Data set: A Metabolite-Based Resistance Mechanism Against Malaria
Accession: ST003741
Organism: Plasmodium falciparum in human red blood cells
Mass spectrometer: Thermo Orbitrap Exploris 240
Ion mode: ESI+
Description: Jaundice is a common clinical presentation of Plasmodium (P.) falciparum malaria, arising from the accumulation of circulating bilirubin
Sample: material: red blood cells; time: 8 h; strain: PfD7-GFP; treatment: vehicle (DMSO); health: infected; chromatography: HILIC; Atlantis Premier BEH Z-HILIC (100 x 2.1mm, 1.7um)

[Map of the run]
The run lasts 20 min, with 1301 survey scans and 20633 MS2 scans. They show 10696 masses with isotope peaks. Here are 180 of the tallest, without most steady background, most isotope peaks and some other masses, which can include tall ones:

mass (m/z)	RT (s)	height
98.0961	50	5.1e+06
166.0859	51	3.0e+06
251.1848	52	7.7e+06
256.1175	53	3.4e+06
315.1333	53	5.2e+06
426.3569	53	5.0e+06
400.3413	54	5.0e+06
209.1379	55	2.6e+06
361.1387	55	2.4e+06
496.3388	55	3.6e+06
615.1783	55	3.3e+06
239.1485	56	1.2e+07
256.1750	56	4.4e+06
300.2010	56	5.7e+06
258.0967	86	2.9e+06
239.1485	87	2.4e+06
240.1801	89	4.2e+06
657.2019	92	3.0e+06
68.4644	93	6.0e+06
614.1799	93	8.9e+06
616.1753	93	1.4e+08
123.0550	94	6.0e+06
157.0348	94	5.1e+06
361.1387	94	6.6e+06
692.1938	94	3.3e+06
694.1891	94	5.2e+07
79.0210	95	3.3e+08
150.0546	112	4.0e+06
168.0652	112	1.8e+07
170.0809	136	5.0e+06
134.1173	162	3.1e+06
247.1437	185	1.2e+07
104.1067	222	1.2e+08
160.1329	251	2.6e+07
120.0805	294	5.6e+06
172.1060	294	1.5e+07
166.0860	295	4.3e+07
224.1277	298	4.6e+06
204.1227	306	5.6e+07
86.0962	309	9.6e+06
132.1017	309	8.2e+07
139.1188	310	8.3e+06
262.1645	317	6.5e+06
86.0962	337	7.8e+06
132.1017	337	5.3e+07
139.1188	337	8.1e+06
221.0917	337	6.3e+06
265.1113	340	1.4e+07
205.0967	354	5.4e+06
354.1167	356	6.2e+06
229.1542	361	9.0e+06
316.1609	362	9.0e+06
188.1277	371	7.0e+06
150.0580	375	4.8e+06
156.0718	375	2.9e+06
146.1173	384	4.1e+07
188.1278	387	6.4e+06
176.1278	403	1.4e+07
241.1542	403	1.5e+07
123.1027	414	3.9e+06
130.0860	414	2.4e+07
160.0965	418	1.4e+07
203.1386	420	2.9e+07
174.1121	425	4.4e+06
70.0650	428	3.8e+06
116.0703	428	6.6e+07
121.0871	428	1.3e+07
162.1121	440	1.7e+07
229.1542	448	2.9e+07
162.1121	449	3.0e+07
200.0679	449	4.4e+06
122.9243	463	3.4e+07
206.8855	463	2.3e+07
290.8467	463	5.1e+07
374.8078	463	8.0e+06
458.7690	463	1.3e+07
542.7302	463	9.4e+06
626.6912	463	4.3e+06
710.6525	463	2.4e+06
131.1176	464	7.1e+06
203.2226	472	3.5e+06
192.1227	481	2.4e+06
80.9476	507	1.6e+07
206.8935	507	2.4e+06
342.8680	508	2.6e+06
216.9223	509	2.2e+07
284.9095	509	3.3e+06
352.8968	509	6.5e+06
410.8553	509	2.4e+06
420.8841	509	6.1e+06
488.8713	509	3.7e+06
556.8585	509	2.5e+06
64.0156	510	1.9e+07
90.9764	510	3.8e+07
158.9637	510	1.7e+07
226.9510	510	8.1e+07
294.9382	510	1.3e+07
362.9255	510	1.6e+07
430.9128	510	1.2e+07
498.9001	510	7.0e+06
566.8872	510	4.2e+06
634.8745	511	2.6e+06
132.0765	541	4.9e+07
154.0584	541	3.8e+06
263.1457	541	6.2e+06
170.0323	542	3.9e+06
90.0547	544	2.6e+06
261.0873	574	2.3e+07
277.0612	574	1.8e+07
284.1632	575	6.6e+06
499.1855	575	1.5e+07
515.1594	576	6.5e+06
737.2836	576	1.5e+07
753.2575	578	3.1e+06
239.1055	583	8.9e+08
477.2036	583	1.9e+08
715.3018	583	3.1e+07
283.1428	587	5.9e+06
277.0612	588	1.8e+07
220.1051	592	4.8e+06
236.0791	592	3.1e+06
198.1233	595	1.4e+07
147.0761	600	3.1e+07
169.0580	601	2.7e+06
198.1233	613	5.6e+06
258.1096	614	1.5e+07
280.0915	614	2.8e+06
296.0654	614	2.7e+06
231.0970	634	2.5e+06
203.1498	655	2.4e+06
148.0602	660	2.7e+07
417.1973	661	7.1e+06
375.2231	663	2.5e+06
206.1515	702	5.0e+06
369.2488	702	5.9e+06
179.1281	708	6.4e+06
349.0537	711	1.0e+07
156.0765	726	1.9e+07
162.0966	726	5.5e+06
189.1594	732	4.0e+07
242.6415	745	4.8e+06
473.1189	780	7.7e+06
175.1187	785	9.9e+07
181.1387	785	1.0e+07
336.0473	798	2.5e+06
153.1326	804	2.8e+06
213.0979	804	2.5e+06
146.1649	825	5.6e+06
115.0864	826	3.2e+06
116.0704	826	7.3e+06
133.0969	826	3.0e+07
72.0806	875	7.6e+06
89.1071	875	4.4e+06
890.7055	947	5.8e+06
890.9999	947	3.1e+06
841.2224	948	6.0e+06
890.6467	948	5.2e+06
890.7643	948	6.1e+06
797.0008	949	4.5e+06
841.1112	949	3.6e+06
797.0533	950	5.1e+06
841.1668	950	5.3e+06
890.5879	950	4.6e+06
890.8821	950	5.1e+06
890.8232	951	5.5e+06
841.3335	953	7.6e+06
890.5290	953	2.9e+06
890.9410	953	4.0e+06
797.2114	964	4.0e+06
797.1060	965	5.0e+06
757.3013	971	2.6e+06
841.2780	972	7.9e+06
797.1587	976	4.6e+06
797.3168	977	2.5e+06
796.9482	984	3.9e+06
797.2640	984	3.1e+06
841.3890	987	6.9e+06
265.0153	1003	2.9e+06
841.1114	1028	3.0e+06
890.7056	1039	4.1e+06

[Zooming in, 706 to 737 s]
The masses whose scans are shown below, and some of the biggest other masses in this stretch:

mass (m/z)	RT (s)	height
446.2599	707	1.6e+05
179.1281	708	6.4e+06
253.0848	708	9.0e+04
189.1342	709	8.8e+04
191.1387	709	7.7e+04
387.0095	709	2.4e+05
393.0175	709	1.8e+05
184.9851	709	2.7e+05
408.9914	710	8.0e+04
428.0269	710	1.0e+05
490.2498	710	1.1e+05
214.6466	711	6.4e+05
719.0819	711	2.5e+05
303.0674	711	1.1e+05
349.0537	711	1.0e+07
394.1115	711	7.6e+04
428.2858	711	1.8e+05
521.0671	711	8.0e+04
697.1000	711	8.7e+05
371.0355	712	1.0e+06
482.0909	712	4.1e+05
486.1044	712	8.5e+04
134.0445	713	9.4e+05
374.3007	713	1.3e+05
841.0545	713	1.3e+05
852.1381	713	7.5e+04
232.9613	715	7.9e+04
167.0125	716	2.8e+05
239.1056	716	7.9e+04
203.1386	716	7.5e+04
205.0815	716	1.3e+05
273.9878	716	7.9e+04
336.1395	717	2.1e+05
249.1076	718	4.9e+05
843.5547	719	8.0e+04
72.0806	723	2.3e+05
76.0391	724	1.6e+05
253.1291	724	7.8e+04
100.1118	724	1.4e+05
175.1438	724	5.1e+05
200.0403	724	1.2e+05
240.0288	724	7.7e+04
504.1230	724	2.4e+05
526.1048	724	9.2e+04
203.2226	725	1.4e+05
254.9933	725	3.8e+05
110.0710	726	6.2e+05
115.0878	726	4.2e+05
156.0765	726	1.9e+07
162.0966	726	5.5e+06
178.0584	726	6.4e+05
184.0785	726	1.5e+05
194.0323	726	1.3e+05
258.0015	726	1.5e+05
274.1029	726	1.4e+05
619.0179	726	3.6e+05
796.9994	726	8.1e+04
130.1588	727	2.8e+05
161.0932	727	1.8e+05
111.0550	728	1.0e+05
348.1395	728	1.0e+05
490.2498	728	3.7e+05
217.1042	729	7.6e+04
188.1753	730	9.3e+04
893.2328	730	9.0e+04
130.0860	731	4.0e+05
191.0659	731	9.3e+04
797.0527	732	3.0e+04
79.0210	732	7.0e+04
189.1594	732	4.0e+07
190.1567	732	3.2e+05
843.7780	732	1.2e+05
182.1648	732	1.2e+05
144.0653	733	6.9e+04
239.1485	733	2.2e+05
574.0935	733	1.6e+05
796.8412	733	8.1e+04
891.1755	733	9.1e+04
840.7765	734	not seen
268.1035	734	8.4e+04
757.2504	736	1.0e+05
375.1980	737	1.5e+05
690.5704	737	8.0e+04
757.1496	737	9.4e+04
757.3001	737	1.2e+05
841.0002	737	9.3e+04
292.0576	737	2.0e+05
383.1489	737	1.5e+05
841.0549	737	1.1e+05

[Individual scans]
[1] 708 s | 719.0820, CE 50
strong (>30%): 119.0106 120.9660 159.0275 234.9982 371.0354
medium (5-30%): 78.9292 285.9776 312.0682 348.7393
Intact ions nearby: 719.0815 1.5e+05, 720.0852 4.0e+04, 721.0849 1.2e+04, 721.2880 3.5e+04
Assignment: Composition C20H26N8NaO16P2+; not identified further. Confidence 0.98. Likely class: Purine nucleotides.
Annotated peaks: 119.0106 C5H4NaO2+; 159.0275 C5H4N4NaO+

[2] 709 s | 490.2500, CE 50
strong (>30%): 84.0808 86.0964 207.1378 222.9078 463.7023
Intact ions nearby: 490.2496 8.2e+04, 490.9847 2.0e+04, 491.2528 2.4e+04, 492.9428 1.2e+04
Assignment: Likely formula C20H35N5O9 ([M+H]+, ion C20H36N5O9+). Confidence 0.92. Likely class: Polypeptides. A better scan would help confirm this.
Annotated peaks: 84.0808 C5H10N+; 86.0964 C5H12N+; 207.1378 C13H19O2+

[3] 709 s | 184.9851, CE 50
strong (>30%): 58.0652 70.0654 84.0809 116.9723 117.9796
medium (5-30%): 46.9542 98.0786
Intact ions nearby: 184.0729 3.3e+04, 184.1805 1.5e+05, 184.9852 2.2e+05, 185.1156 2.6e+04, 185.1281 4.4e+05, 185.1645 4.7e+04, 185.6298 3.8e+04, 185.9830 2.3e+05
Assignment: Reads as inorganic or metal-containing ion. A better scan would help confirm this. Confidence 0.78. The spectrum may be mixed.

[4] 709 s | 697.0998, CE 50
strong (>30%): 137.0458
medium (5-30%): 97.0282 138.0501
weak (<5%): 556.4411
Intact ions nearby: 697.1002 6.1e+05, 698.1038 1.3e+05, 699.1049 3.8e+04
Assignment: [2M+H]+ of C10H13N4O8P, probably Inosine-5'-monophosphate, O=c1nc[nH]c2c1ncn2C1OC(COP(=O)(O)O)C(O)C1O. Confidence 0.82. Likely class: Purine nucleotides. This ion alone may not settle the call.
Annotated peaks: 97.0282 C5H5O2+; 137.0458 C5H5N4O+ (*n1cnc2c(=O)nc[nH]c21)

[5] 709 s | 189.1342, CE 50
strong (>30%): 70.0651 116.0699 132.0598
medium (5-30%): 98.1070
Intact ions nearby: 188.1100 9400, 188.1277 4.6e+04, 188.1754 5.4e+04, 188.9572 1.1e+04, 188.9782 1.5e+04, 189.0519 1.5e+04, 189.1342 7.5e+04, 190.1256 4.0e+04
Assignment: Likely formula C7H16N4O2 ([M+H]+, ion C7H17N4O2+). Confidence 0.94. Likely class: Carboxylic acids and derivatives.
Chance of each structure for C7H16N4O2 [M+H]+: Targinine, CNC(=N)NCCCC(N)C(=O)O: 0.37; something else: 0.63
Annotated peaks: 70.0651 C4H8N+ (loss of C3H9N3O2); 116.0699 C5H10NO2+ (loss of C2H7N3)

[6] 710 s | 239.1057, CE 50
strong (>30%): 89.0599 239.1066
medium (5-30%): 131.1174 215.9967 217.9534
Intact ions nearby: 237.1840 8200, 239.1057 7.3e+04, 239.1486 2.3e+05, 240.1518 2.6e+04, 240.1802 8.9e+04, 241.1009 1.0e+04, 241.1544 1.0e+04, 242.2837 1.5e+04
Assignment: Ion formula probably C8H19N2O4S+. Confidence 0.60. The spectrum may be mixed.
Chance of each structure for C8H18N2O4S [M+H]+: 4-(2-Hydroxyethyl)-1-piperazineethanesulfonic acid, O=S(=O)(O)CCN1CCN(CCO)CC1: 0.34; something else: 0.66
Annotated peaks: 89.0599 C4H9O2+ (loss of C4H10N2O2S); 131.1174 C6H15N2O+ (loss of C2H4O3S); 239.1066 C8H19N2O4S+ precursor

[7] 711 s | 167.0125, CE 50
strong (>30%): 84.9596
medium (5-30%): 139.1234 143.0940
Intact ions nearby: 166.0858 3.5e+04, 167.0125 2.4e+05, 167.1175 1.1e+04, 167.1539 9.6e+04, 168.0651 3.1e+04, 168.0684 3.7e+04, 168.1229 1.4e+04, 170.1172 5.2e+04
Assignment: Reads as calcium adduct ion (CaC5H7N2O2+). A better scan would help confirm this. Confidence 0.87.

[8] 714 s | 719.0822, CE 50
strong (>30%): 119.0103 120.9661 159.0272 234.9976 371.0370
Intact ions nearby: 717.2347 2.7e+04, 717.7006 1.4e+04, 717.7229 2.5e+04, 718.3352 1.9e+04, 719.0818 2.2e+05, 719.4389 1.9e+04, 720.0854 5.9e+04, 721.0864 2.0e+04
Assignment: Comes out with scan 4, and together they fit one molecule, C10H13N4O8P, as [2M+H]+ there and [2M+Na]+ here. The ion is then C20H26N8NaO16P2+.
Annotated peaks: 119.0103 C5H4NaO2+; 159.0272 C5H4N4NaO+

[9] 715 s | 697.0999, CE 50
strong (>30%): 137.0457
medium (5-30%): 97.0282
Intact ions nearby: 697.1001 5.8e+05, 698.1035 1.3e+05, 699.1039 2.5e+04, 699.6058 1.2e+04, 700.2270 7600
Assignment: Composition C20H27N8O16P2+; not identified further. Confidence 0.99. Likely class: Purine nucleotides.
Annotated peaks: 97.0282 C5H5O2+; 137.0457 C5H5N4O+

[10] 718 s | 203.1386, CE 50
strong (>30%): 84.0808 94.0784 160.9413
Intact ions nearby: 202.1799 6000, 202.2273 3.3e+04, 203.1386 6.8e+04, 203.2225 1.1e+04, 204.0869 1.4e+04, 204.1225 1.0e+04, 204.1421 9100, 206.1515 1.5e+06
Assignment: Ion formula probably C9H19N2O3+. Confidence 0.52.
Annotated peaks: 84.0808 C5H10N+ (loss of C4H9NO3)

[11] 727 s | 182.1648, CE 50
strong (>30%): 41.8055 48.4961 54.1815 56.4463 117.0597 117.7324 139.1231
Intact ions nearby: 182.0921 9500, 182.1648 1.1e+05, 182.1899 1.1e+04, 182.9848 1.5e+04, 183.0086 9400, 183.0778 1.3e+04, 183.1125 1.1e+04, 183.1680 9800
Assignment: Composition C10H20N3+; not identified further. A better scan would help confirm this. Some main peaks are unassigned, so the spectrum may be mixed.

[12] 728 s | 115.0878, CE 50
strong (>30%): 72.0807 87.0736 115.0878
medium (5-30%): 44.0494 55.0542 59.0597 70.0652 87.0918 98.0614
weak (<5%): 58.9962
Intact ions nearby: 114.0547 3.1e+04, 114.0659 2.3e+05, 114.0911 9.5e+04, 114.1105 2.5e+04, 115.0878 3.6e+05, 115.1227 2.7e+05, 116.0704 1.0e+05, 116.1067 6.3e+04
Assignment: Mass differences fit NH3 to 98.0614. By mass alone: 87.0918 C4H11N2+, 72.0807 C4H10N+, 70.0652 C4H8N+, 55.0542 C4H7+, 44.0494 C2H6N+.

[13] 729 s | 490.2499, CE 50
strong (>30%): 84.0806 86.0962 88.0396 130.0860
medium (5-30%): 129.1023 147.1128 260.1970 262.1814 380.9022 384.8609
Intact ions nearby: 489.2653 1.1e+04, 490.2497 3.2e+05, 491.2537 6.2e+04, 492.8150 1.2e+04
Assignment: Likely formula C20H35N5O9 ([M+H]+, ion C20H36N5O9+). Confidence 0.99. Likely class: Polypeptides.
Chance of each structure for C20H35N5O9 [M+H]+: CC(C)CC(NC(=O)C(CC(=O)O)NC(=O)C(N)CC(=O)O)C(=O)NC(CCCCN)C(=O)O (in silico): 0.06; CCC(C)C(NC(=O)C(CC(=O)O)NC(=O)C(N)CC(=O)O)C(=O)NC(CCCCN)C(=O)O (in silico): 0.04; something else: 0.90
Annotated peaks: 84.0806 C5H10N+; 86.0962 C5H12N+; 88.0396 C3H6NO2+; 129.1023 C6H13N2O+; 130.0860 C6H12NO2+; 147.1128 C6H15N2O2+; 260.1970 C12H26N3O3+

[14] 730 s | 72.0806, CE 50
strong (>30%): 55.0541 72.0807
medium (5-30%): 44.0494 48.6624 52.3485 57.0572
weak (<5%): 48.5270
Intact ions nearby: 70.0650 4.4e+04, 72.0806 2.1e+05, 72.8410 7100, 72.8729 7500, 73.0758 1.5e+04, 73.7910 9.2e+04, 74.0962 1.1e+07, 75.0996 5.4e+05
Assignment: Likely formula C4H9N ([M+H]+, ion C4H10N+). Confidence 0.91.
Chance of each structure: Pyrrolidine, C1CCNC1 as [M+H]+: 0.21; 1-amino-2-methylpropan-2-ol, CC(C)(O)CN as [M+H-H2O]+: 0.05; something else: 0.74
Annotated peaks: 44.0494 C2H6N+ (loss of C2H4); 55.0541 C4H7+ (loss of NH3); 72.0807 C4H10N+ precursor

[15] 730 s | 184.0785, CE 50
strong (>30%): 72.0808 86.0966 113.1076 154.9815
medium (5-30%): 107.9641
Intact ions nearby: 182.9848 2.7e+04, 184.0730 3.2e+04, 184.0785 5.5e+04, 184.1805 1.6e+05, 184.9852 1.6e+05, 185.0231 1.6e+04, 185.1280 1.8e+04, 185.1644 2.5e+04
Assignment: Likely formula C9H13NOS ([M+H]+, ion C9H14NOS+). Confidence 0.83. The spectrum may be mixed.
Annotated peaks: 72.0808 C4H10N+ (loss of C5H4OS); 86.0966 C5H12N+ (loss of C4H2OS)

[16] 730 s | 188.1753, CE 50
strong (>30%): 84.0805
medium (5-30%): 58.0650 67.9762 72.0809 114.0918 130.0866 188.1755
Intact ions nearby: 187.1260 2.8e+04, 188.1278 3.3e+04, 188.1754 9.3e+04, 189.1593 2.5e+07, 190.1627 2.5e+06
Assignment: Likely formula C9H21N3O ([M+H]+, ion C9H22N3O+). Confidence 0.80.
Chance of each structure for C9H21N3O [M+H]+: N1-Acetylspermidine, CC(=O)NCCCNCCCCN: 0.19; N8-Acetylspermidine, CC(=O)NCCCCNCCCN: 0.07; something else: 0.74
Annotated peaks: 58.0650 C3H8N+ (loss of C6H14N2O); 72.0809 C4H10N+ (loss of C5H12N2O); 84.0805 C5H10N+ (loss of C4H12N2O); 114.0918 C6H12NO+ (loss of C3H10N2); 188.1755 C9H22N3O+ precursor

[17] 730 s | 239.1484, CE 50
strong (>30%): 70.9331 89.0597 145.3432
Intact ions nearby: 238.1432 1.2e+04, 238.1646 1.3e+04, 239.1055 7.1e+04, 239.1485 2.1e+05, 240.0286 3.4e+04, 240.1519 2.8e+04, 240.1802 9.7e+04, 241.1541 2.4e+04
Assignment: Composition C10H23O6+; not identified further. A better scan would help confirm this. Confidence 0.96.
Chance of each structure for C10H22O6 [M+H]+: pentaethylene glycol, OCCOCCOCCOCCOCCO: 0.43; something else: 0.57
Annotated peaks: 89.0597 C4H9O2+ (loss of C6H14O4)

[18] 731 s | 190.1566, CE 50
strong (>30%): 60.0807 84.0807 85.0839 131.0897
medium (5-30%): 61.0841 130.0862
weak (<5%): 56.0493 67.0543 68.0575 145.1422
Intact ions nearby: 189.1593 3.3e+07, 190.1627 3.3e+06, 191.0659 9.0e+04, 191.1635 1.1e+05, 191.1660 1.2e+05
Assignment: By mass alone: 130.0862 C6H12NO2+, 84.0807 C5H10N+, 60.0807 C3H10N+. The spectrum may be mixed.

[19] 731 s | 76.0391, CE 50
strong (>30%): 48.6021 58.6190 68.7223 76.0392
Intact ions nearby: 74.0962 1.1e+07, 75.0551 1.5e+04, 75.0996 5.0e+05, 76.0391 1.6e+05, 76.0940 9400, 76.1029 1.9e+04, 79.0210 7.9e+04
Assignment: Ion formula probably C2H6NO2+. A better scan would help confirm this. Some main peaks are unassigned, so the spectrum may be mixed.

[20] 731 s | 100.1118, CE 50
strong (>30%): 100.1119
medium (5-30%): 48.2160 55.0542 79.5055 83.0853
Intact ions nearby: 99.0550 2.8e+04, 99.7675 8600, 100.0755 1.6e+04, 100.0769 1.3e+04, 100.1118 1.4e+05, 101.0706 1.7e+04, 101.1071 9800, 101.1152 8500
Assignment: Composition C6H14N+; not identified further. Confidence 1.00.
Annotated peaks: 55.0542 C4H7+ (loss of C2H7N); 83.0853 C6H11+ (loss of NH3); 100.1119 C6H14N+ precursor

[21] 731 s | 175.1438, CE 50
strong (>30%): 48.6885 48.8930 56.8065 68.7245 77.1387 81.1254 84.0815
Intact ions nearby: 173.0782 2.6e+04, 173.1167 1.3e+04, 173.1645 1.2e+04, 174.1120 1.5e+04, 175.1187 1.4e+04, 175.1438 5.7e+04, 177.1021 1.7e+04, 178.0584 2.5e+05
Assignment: Composition C8H19N2O2+; not identified further. A better scan would help confirm this. Some main peaks are unassigned, so the spectrum may be mixed.

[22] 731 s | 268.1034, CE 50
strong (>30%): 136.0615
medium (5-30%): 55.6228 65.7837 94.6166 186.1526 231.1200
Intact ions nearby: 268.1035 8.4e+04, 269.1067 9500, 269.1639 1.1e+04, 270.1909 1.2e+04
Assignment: Composition C10H14N5O4+; not identified further. Confidence 0.99.
Chance of each structure for C10H13N5O4 [M+H]+: 2-(hydroxymethyl)-5-(2-imino-1H-purin-9-yl)oxolane-3,4-diol, N=c1nc2c(c[nH]1)ncn2C1OC(CO)C(O)C1O: 0.16; 2-(6-aminopurin-9-yl)oxane-3,4,5-triol, Nc1ncnc2c1ncn2C1OCC(O)C(O)C1O: 0.06; Nc1nncc2c1ncn2C1OC(CO)C(O)C1O: 0.05; Adenosine, Nc1ncnc2c1ncn2C1OC(CO)C(O)C1O: 0.05; something else: 0.68
Annotated peaks: 136.0615 C5H6N5+ (loss of C5H8O4)

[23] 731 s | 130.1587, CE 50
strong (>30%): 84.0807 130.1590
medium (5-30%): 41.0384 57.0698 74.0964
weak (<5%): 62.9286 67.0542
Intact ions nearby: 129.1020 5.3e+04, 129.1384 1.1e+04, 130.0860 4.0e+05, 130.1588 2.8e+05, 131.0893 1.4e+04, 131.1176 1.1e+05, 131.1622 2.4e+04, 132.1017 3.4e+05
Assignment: Ion formula probably C8H20N+. The spectrum may be mixed.

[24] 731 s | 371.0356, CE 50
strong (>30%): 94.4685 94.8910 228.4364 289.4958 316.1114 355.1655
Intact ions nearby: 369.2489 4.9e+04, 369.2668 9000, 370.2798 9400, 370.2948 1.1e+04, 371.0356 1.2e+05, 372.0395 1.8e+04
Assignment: Ion formula probably C10H13N4NaO8P+. A better scan would help confirm this. Some main peaks are unassigned, so the spectrum may be mixed.

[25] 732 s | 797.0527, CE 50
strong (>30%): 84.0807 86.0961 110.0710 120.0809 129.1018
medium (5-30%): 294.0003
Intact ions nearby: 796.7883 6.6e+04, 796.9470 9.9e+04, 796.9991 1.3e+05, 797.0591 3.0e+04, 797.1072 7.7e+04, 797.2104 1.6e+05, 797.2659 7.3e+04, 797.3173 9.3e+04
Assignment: By mass alone: 129.1018 C6H13N2O+, 120.0809 C8H10N+, 110.0710 C5H8N3+, 86.0961 C5H12N+, 84.0807 C5H10N+. The spectrum may be mixed.

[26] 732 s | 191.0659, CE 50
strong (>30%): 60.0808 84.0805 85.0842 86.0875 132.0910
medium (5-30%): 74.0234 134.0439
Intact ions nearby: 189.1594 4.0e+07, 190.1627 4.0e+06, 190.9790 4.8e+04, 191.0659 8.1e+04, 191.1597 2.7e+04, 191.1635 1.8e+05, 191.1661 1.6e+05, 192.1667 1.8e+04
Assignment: Likely formula C6H10N2O5 ([M+H]+, ion C6H11N2O5+). Confidence 0.85. The spectrum may be mixed.
Chance of each structure for C6H10N2O5 [M+H]+: Glycyl-dl-aspartic acid, NCC(=O)NC(CC(=O)O)C(=O)O: 0.46; something else: 0.54
Annotated peaks: 60.0808 C3H10N+ (loss of C3HNO5); 74.0234 C2H4NO2+ (loss of C4H7NO3); 84.0805 C5H10N+ (loss of CHNO5); 134.0439 C4H8NO4+ (loss of C2H3NO)

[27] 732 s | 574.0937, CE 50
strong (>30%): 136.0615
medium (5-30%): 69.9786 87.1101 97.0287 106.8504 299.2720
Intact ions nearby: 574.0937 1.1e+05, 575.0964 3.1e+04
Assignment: Ion formula probably C16H26N5O14P2+. Confidence 0.73.
Chance of each structure for C16H25N5O14P2 [M+H]+: CC1OC(OP(=O)(O)OP(=O)(O)OCC2OC(n3cnc4c(N)ncnc43)C(O)C2O)C(O)C(O)C1O: 0.27; Nc1ncnc2c1ncn2C1OC(COP(=O)(O)OP(=O)(O)C2OC(CO)C(O)C(O)C2O)C(O)C1O: 0.07; CC(OP(=O)(OCC1OC(n2cnc3c(N)ncnc32)C(O)C1O)OP(=O)(O)O)C(O)C(O)C(O)C=O: 0.04; something else: 0.62
Annotated peaks: 97.0287 C5H5O2+; 136.0615 C5H6N5+

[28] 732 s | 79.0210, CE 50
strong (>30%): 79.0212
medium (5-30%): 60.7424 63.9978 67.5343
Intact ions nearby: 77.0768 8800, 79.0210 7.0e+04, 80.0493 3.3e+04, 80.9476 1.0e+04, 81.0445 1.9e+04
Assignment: Composition C2H7OS+; not identified further. A better scan would help confirm this.

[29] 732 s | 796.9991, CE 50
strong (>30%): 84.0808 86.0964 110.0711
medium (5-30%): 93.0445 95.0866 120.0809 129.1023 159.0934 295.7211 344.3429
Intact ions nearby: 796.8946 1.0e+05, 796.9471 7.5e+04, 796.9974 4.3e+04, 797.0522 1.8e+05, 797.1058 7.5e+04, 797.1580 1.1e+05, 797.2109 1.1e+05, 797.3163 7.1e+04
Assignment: By mass alone: 129.1023 C6H13N2O+, 120.0809 C8H10N+, 110.0711 C5H8N3+, 93.0445 C5H5N2+, 86.0964 C5H12N+, 84.0808 C5H10N+. The spectrum may be mixed.

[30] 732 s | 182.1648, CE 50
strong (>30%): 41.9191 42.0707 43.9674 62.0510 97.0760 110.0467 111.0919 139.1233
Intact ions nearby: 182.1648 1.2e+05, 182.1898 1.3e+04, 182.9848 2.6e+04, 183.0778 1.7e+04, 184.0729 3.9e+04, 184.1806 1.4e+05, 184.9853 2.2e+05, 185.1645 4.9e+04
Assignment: Ion formula probably C10H20N3+. Some main peaks are unassigned, so the spectrum may be mixed.

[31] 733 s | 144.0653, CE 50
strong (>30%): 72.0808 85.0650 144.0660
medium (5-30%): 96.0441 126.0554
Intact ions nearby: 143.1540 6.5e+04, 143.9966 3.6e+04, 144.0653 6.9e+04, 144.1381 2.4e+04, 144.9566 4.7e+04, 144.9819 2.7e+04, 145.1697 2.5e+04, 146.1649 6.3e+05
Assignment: Likely formula C6H9NO3 ([M+H]+, ion C6H10NO3+). Confidence 0.86. The spectrum may be mixed.
Chance of each structure for C6H9NO3 [M+H]+: Trimethadione, CN1C(=O)OC(C)(C)C1=O: 0.38; something else: 0.62
Annotated peaks: 72.0808 C4H10N+ (loss of C2O3); 85.0650 C5H9O+ (loss of CHNO2); 96.0441 C5H6NO+ (loss of CH4O2); 126.0554 C6H8NO2+ (loss of H2O); 144.0660 C6H10NO3+ precursor

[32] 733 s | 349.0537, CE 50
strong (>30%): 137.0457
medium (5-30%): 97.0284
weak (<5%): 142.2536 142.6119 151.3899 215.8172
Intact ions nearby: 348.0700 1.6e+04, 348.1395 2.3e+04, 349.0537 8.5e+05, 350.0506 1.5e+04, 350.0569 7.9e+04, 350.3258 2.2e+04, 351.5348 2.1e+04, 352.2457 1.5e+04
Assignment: This mass peaks at the same time as that of scan 4, and together they fit one molecule, C10H13N4O8P, as [2M+H]+ there and [M+H]+ here. Tentatively Inosine-5'-monophosphate, O=c1nc[nH]c2c1ncn2C1OC(COP(=O)(O)O)C(O)C1O (C10H13N4O8P, [M+H]+). Confidence 0.59.
Chance of each structure for C10H13N4O8P [M+H]+: Inosine-5'-monophosphate, O=c1nc[nH]c2c1ncn2C1OC(COP(=O)(O)O)C(O)C1O: 0.59; Inosine 2'-phosphate, O=c1nc[nH]c2c1ncn2C1OC(CO)C(O)C1OP(=O)(O)O: 0.07; O=P(O)(O)OCC1OC(n2cnc3nc(O)ncc32)C(O)C1O: 0.06; inosine 3'-monophosphate, O=P(O)(O)OC1C(CO)OC(n2cnc3c(O)ncnc32)C1O: 0.06; something else: 0.22
Annotated peaks: 97.0284 C5H5O2+; 137.0457 C5H5N4O+

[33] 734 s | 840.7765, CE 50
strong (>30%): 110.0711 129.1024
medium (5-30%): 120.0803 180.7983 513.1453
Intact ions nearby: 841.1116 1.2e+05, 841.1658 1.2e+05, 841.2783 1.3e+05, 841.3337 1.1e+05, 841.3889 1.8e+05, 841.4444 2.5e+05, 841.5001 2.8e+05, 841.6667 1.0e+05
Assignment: By mass alone: 129.1024 C6H13N2O+, 120.0803 C8H10N+, 110.0711 C5H8N3+.

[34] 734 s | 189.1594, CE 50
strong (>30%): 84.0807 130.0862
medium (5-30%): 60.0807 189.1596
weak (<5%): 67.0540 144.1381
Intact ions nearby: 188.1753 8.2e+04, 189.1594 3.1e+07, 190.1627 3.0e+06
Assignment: Composition C9H21N2O2+; not identified further. Confidence 1.00. Likely class: Carboxylic acids and derivatives.
Annotated peaks: 60.0807 C3H10N+ (loss of C6H11NO2); 84.0807 C5H10N+ (loss of C4H11NO2); 130.0862 C6H12NO2+ (loss of C3H9N); 189.1596 C9H21N2O2+ precursor

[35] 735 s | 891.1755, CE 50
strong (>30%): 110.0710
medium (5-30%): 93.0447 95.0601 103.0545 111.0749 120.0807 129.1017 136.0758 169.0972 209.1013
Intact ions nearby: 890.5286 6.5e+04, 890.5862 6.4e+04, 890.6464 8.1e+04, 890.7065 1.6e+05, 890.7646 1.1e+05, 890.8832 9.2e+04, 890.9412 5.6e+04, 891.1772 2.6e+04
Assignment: By mass alone: 169.0972 C8H13N2O2+, 136.0758 C8H10NO+, 129.1017 C6H13N2O+, 120.0807 C8H10N+, 110.0710 C5H8N3+, 103.0545 C8H7+, 95.0601 C5H7N2+, 93.0447 C5H5N2+. The spectrum may be mixed.

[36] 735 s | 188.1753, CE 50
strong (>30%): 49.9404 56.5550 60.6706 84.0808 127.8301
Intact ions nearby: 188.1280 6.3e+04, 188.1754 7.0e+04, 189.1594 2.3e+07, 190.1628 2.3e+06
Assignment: Likely formula C9H21N3O ([M+H]+, ion C9H22N3O+). Some main peaks are unassigned, so the spectrum may be mixed.

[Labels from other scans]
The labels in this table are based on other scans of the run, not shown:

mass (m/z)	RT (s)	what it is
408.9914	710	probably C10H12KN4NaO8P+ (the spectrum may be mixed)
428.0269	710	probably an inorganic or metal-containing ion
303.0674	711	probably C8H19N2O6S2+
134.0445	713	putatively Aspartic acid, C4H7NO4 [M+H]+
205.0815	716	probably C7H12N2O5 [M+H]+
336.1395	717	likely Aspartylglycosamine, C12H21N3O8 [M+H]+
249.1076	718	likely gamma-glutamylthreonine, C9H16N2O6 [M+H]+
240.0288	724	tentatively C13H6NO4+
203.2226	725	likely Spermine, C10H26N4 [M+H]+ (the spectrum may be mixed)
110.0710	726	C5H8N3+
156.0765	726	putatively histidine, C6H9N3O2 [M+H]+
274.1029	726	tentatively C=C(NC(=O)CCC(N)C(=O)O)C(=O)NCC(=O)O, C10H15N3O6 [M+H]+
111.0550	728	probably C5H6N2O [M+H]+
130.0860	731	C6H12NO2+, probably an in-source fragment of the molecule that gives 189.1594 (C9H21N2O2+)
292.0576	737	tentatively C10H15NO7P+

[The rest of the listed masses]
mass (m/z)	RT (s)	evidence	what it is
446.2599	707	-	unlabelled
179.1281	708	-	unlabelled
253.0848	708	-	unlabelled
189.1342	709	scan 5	probably C7H16N4O2 [M+H]+
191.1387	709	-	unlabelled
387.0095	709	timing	probably [M+K]+ of the molecule that gives 371.0355 (tentatively C10H13N4O8P)
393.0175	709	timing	probably [M+2Na-H]+ of the molecule that gives 371.0355 (tentatively C10H13N4O8P)
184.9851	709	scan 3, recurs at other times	probably an inorganic or metal-containing ion (perhaps background, or a peak's tail)
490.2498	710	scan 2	probably C20H35N5O9 [M+H]+
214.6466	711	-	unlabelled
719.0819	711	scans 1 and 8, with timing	probably [2M+Na]+ of the molecule that gives 697.1000 (likely Inosine-5'-monophosphate)
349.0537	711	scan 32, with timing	probably [M+H]+ of the molecule that gives 697.1000 (likely Inosine-5'-monophosphate)
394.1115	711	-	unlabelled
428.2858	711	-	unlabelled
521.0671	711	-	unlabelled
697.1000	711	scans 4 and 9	likely Inosine-5'-monophosphate, C10H13N4O8P [2M+H]+
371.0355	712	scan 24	tentatively C10H13N4NaO8P+ (the spectrum may be mixed), which with 387.0095 and 393.0175 fits [M+Na]+ of C10H13N4O8P
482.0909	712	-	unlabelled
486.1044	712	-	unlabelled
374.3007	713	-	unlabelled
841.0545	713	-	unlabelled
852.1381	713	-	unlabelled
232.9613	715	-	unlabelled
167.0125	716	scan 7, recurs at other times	probably a calcium adduct ion (perhaps background, or a peak's tail)
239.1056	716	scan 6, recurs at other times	tentatively C8H19N2O4S+ (the spectrum may be mixed) (perhaps background, or a peak's tail)
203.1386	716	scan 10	tentatively C9H19N2O3+
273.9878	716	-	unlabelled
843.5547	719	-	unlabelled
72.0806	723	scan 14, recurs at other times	probably C4H9N [M+H]+ (perhaps background, or a peak's tail)
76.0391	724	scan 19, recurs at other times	tentatively C2H6NO2+ (the spectrum may be mixed) (perhaps background, or a peak's tail)
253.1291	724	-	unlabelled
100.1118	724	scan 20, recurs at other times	C6H14N+ (perhaps background, or a peak's tail)
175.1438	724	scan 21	probably C8H19N2O2+ (the spectrum may be mixed)
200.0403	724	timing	probably [M+2Na-H]+ of the molecule that gives 156.0765 (putatively histidine)
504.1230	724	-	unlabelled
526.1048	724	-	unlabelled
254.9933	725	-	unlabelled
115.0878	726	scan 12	unlabelled
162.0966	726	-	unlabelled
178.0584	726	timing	probably [M+Na]+ of the molecule that gives 156.0765 (putatively histidine)
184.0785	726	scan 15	probably C9H13NOS [M+H]+ (the spectrum may be mixed)
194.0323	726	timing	probably [M+K]+ of the molecule that gives 156.0765 (putatively histidine)
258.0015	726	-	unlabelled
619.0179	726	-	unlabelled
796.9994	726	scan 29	unlabelled
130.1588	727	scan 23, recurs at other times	tentatively C8H20N+ (the spectrum may be mixed) (perhaps background, or a peak's tail)
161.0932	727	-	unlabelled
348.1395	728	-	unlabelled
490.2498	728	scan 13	probably C20H35N5O9 [M+H]+
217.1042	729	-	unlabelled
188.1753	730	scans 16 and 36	probably C9H21N3O [M+H]+
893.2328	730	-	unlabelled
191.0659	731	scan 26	probably C6H10N2O5 [M+H]+ (the spectrum may be mixed)
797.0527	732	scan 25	unlabelled
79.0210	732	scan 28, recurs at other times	probably C2H7OS+ (perhaps background, or a peak's tail)
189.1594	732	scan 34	C9H21N2O2+
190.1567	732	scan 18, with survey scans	probably an isotope peak of 189.1594
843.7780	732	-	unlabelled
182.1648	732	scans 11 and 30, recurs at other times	probably C10H20N3+ (the spectrum may be mixed) (perhaps background, or a peak's tail)
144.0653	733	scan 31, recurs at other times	probably C6H9NO3 [M+H]+ (the spectrum may be mixed) (perhaps background, or a peak's tail)
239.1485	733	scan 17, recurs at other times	probably C10H23O6+ (perhaps background, or a peak's tail)
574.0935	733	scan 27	tentatively C16H26N5O14P2+
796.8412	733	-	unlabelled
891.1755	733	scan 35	unlabelled
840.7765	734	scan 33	unlabelled
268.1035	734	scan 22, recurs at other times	C10H14N5O4+ (perhaps background, or a peak's tail)
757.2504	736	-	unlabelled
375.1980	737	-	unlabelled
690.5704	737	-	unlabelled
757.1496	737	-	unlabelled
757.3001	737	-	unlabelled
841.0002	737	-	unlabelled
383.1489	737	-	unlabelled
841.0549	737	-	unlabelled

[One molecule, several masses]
- At 711 s, 3 masses probably come from one molecule, likely Inosine-5'-monophosphate (C10H13N4O8P): 697.1000 [2M+H]+, 349.0537 [M+H]+ and 719.0819 [2M+Na]+.
- At 712 s, 3 masses probably come from one molecule, C10H13N4O8P: 371.0355 [M+Na]+, 387.0095 [M+K]+ and 393.0175 [M+2Na-H]+.
- At 726 s, 4 masses probably come from one molecule, putatively histidine (C6H9N3O2): 156.0765 [M+H]+, 178.0584 [M+Na]+, 194.0323 [M+K]+ and 200.0403 [M+2Na-H]+.